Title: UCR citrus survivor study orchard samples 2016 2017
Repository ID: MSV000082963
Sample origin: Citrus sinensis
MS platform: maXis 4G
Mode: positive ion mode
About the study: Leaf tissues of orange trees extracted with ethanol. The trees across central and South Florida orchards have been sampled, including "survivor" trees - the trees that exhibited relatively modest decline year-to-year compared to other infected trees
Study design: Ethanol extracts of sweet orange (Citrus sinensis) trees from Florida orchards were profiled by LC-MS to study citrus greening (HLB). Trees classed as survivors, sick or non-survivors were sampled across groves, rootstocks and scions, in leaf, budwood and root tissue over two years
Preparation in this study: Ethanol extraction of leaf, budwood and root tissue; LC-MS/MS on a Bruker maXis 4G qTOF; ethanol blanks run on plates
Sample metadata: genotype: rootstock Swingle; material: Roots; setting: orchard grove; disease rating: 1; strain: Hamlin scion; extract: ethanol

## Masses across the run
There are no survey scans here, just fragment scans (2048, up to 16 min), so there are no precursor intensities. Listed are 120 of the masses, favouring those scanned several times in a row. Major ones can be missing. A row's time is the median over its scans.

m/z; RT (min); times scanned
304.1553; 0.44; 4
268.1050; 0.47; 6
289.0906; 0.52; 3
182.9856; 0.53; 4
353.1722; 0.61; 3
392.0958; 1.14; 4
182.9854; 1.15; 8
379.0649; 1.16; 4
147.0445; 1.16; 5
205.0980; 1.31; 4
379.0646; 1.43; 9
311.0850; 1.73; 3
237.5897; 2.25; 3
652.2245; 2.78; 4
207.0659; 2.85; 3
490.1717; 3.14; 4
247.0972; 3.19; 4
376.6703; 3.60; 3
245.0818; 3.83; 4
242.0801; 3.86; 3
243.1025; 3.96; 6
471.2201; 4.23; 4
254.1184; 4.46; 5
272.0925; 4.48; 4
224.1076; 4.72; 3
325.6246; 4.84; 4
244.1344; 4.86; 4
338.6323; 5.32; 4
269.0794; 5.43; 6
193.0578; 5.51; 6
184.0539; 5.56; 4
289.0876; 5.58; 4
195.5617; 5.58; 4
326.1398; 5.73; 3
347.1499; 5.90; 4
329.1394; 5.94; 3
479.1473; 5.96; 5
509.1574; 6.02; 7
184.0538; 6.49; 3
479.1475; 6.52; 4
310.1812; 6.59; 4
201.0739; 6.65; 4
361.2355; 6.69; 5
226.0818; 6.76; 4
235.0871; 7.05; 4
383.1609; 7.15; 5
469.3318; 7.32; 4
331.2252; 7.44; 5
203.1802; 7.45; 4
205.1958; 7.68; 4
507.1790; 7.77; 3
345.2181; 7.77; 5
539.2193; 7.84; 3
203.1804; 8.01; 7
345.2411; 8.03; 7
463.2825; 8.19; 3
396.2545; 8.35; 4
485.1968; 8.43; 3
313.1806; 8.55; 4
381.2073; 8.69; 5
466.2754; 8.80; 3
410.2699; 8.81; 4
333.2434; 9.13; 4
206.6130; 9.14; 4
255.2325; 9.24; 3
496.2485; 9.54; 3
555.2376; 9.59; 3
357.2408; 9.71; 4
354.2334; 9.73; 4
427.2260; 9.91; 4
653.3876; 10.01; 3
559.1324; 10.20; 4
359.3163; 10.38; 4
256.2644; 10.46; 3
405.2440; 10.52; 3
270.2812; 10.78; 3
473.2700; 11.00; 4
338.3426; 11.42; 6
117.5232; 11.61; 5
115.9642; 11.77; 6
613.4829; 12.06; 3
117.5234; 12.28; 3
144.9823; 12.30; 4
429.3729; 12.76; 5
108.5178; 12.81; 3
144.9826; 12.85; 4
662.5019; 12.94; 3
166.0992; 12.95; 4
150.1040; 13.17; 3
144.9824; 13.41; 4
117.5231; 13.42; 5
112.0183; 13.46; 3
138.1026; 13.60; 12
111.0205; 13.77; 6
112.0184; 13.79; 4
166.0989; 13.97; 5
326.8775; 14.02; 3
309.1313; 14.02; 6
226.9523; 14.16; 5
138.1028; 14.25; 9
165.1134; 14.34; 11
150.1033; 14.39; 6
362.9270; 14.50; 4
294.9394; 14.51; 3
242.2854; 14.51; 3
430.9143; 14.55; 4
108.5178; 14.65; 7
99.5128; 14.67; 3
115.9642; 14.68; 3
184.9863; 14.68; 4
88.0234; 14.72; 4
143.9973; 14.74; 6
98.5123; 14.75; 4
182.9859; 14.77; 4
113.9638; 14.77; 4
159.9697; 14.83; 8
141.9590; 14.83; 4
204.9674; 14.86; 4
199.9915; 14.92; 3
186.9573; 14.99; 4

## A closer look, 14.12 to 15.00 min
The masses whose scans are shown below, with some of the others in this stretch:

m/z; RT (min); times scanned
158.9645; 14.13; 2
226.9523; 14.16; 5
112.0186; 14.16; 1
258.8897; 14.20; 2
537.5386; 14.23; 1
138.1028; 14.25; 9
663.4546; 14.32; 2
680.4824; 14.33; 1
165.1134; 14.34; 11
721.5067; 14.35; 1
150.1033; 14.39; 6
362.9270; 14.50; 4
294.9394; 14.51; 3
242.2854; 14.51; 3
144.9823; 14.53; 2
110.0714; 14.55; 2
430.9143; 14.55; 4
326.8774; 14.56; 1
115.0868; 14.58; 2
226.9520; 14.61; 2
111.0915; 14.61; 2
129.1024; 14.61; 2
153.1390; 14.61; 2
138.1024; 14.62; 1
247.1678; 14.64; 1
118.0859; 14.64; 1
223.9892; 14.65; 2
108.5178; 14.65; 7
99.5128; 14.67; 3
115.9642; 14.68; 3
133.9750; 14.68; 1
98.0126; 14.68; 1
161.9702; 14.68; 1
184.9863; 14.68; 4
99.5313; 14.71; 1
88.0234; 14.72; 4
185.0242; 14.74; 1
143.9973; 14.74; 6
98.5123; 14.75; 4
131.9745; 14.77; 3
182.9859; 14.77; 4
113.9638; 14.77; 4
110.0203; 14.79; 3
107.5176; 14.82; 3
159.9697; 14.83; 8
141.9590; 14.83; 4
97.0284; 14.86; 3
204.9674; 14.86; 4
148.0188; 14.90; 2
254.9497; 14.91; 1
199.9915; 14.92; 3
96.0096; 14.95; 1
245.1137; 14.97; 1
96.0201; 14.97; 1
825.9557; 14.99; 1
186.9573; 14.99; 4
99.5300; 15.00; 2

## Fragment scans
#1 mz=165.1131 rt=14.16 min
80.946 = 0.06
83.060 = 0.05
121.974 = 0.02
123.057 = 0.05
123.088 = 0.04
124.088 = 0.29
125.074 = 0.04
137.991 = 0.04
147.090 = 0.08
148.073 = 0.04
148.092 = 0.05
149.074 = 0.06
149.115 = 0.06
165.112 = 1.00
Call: Best ion formula, uncertain: C8H13N4+.

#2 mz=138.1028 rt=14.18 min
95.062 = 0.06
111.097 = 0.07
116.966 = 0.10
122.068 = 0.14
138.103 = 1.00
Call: Ion C7H12N3+, likely [M+H]+ of C7H11N3; structure open.

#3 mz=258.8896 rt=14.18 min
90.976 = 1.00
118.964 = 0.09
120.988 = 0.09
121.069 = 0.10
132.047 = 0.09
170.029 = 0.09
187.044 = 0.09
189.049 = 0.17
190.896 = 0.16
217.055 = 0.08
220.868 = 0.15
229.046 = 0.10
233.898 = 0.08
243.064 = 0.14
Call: Probably not a sample metabolite as such: salt cluster ion, CH5O4Cl2Na3K+. A better scan would help confirm this.

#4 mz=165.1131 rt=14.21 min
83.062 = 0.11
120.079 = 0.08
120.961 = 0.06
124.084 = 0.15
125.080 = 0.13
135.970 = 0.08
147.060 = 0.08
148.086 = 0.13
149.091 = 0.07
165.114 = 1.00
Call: Losses from the precursor: NH3 to 148.086. Best ion formula, uncertain: C8H13N4+. A better scan would help confirm this.

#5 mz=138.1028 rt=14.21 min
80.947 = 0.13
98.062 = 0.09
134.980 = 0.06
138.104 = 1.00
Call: Best ion formula, uncertain: C7H12N3+.

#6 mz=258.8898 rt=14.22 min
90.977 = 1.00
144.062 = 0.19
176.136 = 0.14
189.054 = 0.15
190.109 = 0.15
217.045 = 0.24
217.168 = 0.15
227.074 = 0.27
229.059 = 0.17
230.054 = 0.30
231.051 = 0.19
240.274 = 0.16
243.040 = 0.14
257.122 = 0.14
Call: Probably not a sample metabolite as such: salt cluster ion, CH5O4Cl2Na3K+. A better scan would help confirm this.

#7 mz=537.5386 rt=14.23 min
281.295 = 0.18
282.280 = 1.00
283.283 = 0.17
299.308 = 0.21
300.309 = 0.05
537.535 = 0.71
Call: [M+H]+ of C34H68N2O2; a weak lead is N-[2-(hexadecanoylamino)ethyl]hexadecanamide, CCCCCCCCCCCCCCCC(=O)NCCNC(=O)CCCCCCCCCCCCCCC or something close to it. Likely class: Fatty Acyls.

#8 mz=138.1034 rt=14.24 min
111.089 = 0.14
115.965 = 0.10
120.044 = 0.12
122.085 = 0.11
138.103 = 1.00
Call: The ion is C7H12N3+. A better scan would help confirm this.

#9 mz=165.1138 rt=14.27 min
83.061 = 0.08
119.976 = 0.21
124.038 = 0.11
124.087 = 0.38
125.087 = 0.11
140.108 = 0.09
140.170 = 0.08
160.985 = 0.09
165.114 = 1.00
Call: Best ion formula, uncertain: C8H13N4+. A better scan would help confirm this.

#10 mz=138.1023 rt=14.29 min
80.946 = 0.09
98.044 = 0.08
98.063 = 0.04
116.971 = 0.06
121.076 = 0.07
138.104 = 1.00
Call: Losses from the precursor: NH3 to 121.076. Ion C7H12N3+, likely [M+H]+ of C7H11N3; structure open.

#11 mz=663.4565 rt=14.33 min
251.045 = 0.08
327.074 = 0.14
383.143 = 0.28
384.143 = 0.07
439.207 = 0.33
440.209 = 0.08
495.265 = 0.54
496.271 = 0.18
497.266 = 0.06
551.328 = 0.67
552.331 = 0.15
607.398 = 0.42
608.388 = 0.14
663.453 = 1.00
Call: Putatively Tris(2,4-di-tert-butylphenyl)phosphate (C42H63O4P, [M+H]+): CC(C)(C)c1ccc(OP(=O)(Oc2ccc(C(C)(C)C)cc2C(C)(C)C)Oc2ccc(C(C)(C)C)cc2C(C)(C)C)c(C(C)(C)C)c1. Belongs to Organic acids and derivatives / Organic phosphoric acids and derivatives.

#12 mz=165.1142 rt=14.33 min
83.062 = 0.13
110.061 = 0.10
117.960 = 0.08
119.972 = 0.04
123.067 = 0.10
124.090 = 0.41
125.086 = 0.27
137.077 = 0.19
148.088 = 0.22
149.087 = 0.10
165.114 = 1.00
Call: Losses from the precursor: NH3 to 148.088, C3H6 to 123.067. The ion is C8H13N4+. A better scan would help confirm this.

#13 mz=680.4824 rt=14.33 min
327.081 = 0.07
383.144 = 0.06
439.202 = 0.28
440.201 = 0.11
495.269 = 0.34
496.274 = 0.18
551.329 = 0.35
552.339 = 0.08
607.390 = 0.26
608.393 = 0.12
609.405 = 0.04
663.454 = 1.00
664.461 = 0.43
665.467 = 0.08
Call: Comes out with scan 11, and together they fit one molecule, C42H63O4P, as [M+H]+ there and [M+NH4]+ here. Losses from the precursor: NH3 to 663.454. Likely Tris(2,4-di-tert-butylphenyl)phosphate, CC(C)(C)c1ccc(OP(=O)(Oc2ccc(C(C)(C)C)cc2C(C)(C)C)Oc2ccc(C(C)(C)C)cc2C(C)(C)C)c(C(C)(C)C)c1 (C42H63O4P, [M+NH4]+). Likely class: Organic phosphoric acids and derivatives.
Ranked candidates for C42H63O4P [M+NH4]+:
Tris(2,4-di-tert-butylphenyl)phosphate, CC(C)(C)c1ccc(OP(=O)(Oc2ccc(C(C)(C)C)cc2C(C)(C)C)Oc2ccc(C(C)(C)C)cc2C(C)(C)C)c(C(C)(C)C)c1 0.82
not listed 0.18

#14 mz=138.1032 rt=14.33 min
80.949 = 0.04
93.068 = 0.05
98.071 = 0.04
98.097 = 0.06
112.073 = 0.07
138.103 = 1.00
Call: The ion is C7H12N3+. A better scan would help confirm this.

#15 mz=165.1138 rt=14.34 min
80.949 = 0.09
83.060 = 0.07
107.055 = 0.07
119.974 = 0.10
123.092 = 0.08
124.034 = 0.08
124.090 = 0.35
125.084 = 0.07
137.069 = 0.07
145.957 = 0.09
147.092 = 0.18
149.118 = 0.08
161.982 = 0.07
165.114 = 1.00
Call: The ion is C8H13N4+. A better scan would help confirm this.

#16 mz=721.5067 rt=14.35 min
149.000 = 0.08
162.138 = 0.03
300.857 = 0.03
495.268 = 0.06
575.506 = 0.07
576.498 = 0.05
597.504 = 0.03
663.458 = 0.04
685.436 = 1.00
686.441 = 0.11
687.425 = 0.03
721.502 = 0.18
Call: Best ion formula, uncertain: C44H70N2O4P+. Another ion of the same compound would help confirm this. Much of the strong signal is not assigned to this ion.

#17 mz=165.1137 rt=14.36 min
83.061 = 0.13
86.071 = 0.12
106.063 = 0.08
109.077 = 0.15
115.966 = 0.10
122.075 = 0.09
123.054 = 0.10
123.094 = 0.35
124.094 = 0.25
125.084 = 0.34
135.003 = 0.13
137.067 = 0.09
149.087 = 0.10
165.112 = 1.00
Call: Small ions: 109.077 C6H9N2+, 83.061 C4H7N2+. No formula scored well. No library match.

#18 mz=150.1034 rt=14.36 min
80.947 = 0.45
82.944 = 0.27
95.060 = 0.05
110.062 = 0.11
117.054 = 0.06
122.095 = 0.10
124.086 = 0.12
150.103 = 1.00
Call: Best ion formula, uncertain: C8H12N3+. A better scan would help confirm this.

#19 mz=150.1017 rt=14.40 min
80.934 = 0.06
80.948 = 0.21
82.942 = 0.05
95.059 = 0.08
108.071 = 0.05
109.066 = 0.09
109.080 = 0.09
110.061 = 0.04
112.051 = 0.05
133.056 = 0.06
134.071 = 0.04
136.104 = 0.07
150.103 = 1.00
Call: Best ion formula, uncertain: C8H12N3+. A better scan would help confirm this.

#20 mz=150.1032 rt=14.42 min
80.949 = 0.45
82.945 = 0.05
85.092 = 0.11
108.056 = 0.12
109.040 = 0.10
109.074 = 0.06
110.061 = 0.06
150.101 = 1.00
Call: Losses from the precursor: C3H6 to 108.056. The ion is C8H12N3+. A better scan would help confirm this.

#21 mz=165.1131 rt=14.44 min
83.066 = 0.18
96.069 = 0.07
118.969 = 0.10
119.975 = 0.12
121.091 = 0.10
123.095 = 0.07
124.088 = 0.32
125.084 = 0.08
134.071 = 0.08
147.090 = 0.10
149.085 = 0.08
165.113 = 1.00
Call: Losses from the precursor: CH5N to 134.071. Best ion formula, uncertain: C8H13N4+. A better scan would help confirm this.

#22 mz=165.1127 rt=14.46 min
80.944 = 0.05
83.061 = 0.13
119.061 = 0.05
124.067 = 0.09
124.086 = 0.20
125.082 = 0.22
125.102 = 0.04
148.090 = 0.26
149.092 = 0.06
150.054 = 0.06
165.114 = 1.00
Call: The ion is C8H13N4+. A better scan would help confirm this.

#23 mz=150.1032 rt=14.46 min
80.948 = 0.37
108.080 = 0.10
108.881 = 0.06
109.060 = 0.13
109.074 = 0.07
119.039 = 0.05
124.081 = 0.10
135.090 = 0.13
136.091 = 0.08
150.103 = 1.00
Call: Best ion formula, uncertain: C8H12N3+. A better scan would help confirm this.

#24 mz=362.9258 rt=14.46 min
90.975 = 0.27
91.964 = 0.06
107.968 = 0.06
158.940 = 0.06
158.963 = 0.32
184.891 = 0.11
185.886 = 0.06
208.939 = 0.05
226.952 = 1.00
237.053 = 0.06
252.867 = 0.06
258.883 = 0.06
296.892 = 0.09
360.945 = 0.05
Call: Likely salt cluster ion.

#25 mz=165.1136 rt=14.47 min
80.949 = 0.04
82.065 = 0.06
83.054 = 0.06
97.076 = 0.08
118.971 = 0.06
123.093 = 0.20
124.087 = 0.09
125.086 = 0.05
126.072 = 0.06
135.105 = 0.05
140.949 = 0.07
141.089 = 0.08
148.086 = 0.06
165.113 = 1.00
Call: Best ion formula, uncertain: C8H13N4+.

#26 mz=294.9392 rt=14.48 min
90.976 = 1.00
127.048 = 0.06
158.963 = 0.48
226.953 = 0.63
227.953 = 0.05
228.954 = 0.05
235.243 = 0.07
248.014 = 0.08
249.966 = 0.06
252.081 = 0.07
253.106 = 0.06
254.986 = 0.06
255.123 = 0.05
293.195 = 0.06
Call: Likely salt cluster ion.

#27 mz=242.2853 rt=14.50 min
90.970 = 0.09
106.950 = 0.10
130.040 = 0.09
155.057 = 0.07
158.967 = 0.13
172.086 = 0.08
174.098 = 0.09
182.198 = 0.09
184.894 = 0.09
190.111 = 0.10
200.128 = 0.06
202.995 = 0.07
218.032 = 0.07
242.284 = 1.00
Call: Best ion formula, uncertain: C16H36N+. A better scan would help confirm this.

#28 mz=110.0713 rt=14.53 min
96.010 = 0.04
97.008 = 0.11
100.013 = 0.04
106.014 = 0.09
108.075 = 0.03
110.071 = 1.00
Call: Ion C5H8N3+, likely [M+H]+ of C5H7N3; structure open.

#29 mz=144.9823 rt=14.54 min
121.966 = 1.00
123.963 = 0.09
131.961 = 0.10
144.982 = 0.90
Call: Likely inorganic or metal-containing ion.

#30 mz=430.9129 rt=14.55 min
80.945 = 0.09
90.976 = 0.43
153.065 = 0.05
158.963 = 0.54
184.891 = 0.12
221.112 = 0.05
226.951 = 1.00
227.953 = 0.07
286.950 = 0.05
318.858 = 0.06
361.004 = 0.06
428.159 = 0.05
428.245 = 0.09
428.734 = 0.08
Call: Likely salt cluster ion.

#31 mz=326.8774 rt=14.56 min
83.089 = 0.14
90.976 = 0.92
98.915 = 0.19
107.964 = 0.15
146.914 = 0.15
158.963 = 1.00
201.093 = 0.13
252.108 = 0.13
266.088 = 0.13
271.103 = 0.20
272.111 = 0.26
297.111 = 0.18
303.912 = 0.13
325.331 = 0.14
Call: Likely inorganic or metal-containing ion. A better scan would help confirm this.

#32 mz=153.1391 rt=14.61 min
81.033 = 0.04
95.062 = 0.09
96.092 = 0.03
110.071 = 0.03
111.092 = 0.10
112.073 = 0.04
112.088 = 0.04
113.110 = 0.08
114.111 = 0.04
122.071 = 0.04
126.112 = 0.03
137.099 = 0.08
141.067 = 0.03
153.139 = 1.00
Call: Losses from the precursor: C3H6 to 111.092. Best ion formula, uncertain: C9H17N2+. A better scan would help confirm this.

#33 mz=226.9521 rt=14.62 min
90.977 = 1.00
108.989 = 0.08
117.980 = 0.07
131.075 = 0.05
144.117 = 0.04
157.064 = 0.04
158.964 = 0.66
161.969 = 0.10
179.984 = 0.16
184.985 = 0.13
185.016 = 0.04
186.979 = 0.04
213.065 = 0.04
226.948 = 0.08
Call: Likely salt cluster ion.

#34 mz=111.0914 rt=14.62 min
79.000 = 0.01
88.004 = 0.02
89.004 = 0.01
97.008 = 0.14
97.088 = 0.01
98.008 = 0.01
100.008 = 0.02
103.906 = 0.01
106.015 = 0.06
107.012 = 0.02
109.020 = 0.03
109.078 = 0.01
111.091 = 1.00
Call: Best ion formula, uncertain: C6H11N2+. A better scan would help confirm this.

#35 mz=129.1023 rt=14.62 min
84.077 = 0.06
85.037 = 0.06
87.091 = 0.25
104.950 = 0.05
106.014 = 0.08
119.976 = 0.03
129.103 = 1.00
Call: Losses from the precursor: C2H2O to 87.091. The ion is C6H13N2O+. A better scan would help confirm this.

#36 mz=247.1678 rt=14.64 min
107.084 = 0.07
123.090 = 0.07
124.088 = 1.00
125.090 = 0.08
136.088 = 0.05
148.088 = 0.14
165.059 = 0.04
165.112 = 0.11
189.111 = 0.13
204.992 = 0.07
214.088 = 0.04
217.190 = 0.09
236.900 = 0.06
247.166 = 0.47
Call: Best ion formula, uncertain: C12H19N6+. A better scan would help confirm this.

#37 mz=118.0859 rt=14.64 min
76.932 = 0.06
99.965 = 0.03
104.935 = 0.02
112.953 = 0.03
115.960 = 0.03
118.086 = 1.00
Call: Best ion formula, uncertain: C5H12NO2+.

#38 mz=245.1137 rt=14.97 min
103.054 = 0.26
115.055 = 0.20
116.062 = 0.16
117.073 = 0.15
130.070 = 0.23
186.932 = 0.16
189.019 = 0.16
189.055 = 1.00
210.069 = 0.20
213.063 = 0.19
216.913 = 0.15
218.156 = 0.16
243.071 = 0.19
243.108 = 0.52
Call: Small ions: 115.055 C9H7+. No formula scored well. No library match.

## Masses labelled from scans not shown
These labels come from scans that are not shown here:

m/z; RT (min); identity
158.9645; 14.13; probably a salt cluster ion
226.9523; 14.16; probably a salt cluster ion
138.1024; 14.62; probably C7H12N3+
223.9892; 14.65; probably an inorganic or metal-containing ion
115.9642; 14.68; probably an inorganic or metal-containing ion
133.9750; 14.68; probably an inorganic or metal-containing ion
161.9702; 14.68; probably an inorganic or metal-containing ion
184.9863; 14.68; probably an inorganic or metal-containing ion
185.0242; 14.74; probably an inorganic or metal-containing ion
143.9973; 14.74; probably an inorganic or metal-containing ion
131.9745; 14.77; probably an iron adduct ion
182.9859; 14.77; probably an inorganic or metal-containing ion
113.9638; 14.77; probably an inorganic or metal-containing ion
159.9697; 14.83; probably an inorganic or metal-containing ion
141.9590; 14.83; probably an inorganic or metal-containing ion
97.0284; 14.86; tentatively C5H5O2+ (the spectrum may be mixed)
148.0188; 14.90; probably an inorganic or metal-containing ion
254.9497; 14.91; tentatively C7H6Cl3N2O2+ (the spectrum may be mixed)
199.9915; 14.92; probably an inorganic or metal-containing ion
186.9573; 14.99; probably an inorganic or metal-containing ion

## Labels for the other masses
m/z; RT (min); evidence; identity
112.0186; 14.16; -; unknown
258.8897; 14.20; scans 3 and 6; probably a salt cluster ion
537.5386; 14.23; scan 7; tentatively N-[2-(hexadecanoylamino)ethyl]hexadecanamide or an isomer, C34H68N2O2 [M+H]+, usually a lab contaminant
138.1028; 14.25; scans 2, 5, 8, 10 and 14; probably C7H11N3 [M+H]+
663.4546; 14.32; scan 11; putatively Tris(2,4-di-tert-butylphenyl)phosphate, C42H63O4P [M+H]+, usually a lab contaminant
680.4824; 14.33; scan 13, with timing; probably [M+NH4]+ of the molecule that gives 663.4546 (putatively Tris(2,4-di-tert-butylphenyl)phosphate), usually a lab contaminant
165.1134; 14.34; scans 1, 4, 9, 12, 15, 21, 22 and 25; tentatively C8H13N4+
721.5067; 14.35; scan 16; tentatively C44H70N2O4P+ (the spectrum may be mixed)
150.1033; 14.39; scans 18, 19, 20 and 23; tentatively C8H12N3+
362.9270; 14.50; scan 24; probably a salt cluster ion
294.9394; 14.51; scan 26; probably a salt cluster ion
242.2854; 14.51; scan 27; tentatively C16H36N+
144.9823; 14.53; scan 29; probably an inorganic or metal-containing ion
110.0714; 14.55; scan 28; probably C5H7N3 [M+H]+
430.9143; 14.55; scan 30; probably a salt cluster ion
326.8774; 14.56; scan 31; probably an inorganic or metal-containing ion
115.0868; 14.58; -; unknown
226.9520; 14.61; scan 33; probably a salt cluster ion
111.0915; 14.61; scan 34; tentatively C6H11N2+
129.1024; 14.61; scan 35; probably C6H13N2O+
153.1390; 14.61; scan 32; tentatively C9H17N2+
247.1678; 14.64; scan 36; tentatively C12H19N6+
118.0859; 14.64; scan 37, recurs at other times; tentatively C5H12NO2+ (perhaps background, or a peak's tail)
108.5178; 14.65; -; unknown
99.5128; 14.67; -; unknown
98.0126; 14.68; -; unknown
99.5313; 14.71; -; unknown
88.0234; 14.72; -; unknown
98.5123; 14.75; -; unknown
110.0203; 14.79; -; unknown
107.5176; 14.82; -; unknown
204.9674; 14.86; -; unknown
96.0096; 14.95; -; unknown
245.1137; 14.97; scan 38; unknown
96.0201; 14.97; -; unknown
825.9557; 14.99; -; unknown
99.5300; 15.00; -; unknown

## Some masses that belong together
- At 14.32 min, 2 masses probably come from one molecule, putatively Tris(2,4-di-tert-butylphenyl)phosphate (C42H63O4P), usually a lab contaminant: 663.4546 [M+H]+ and 680.4824 [M+NH4]+.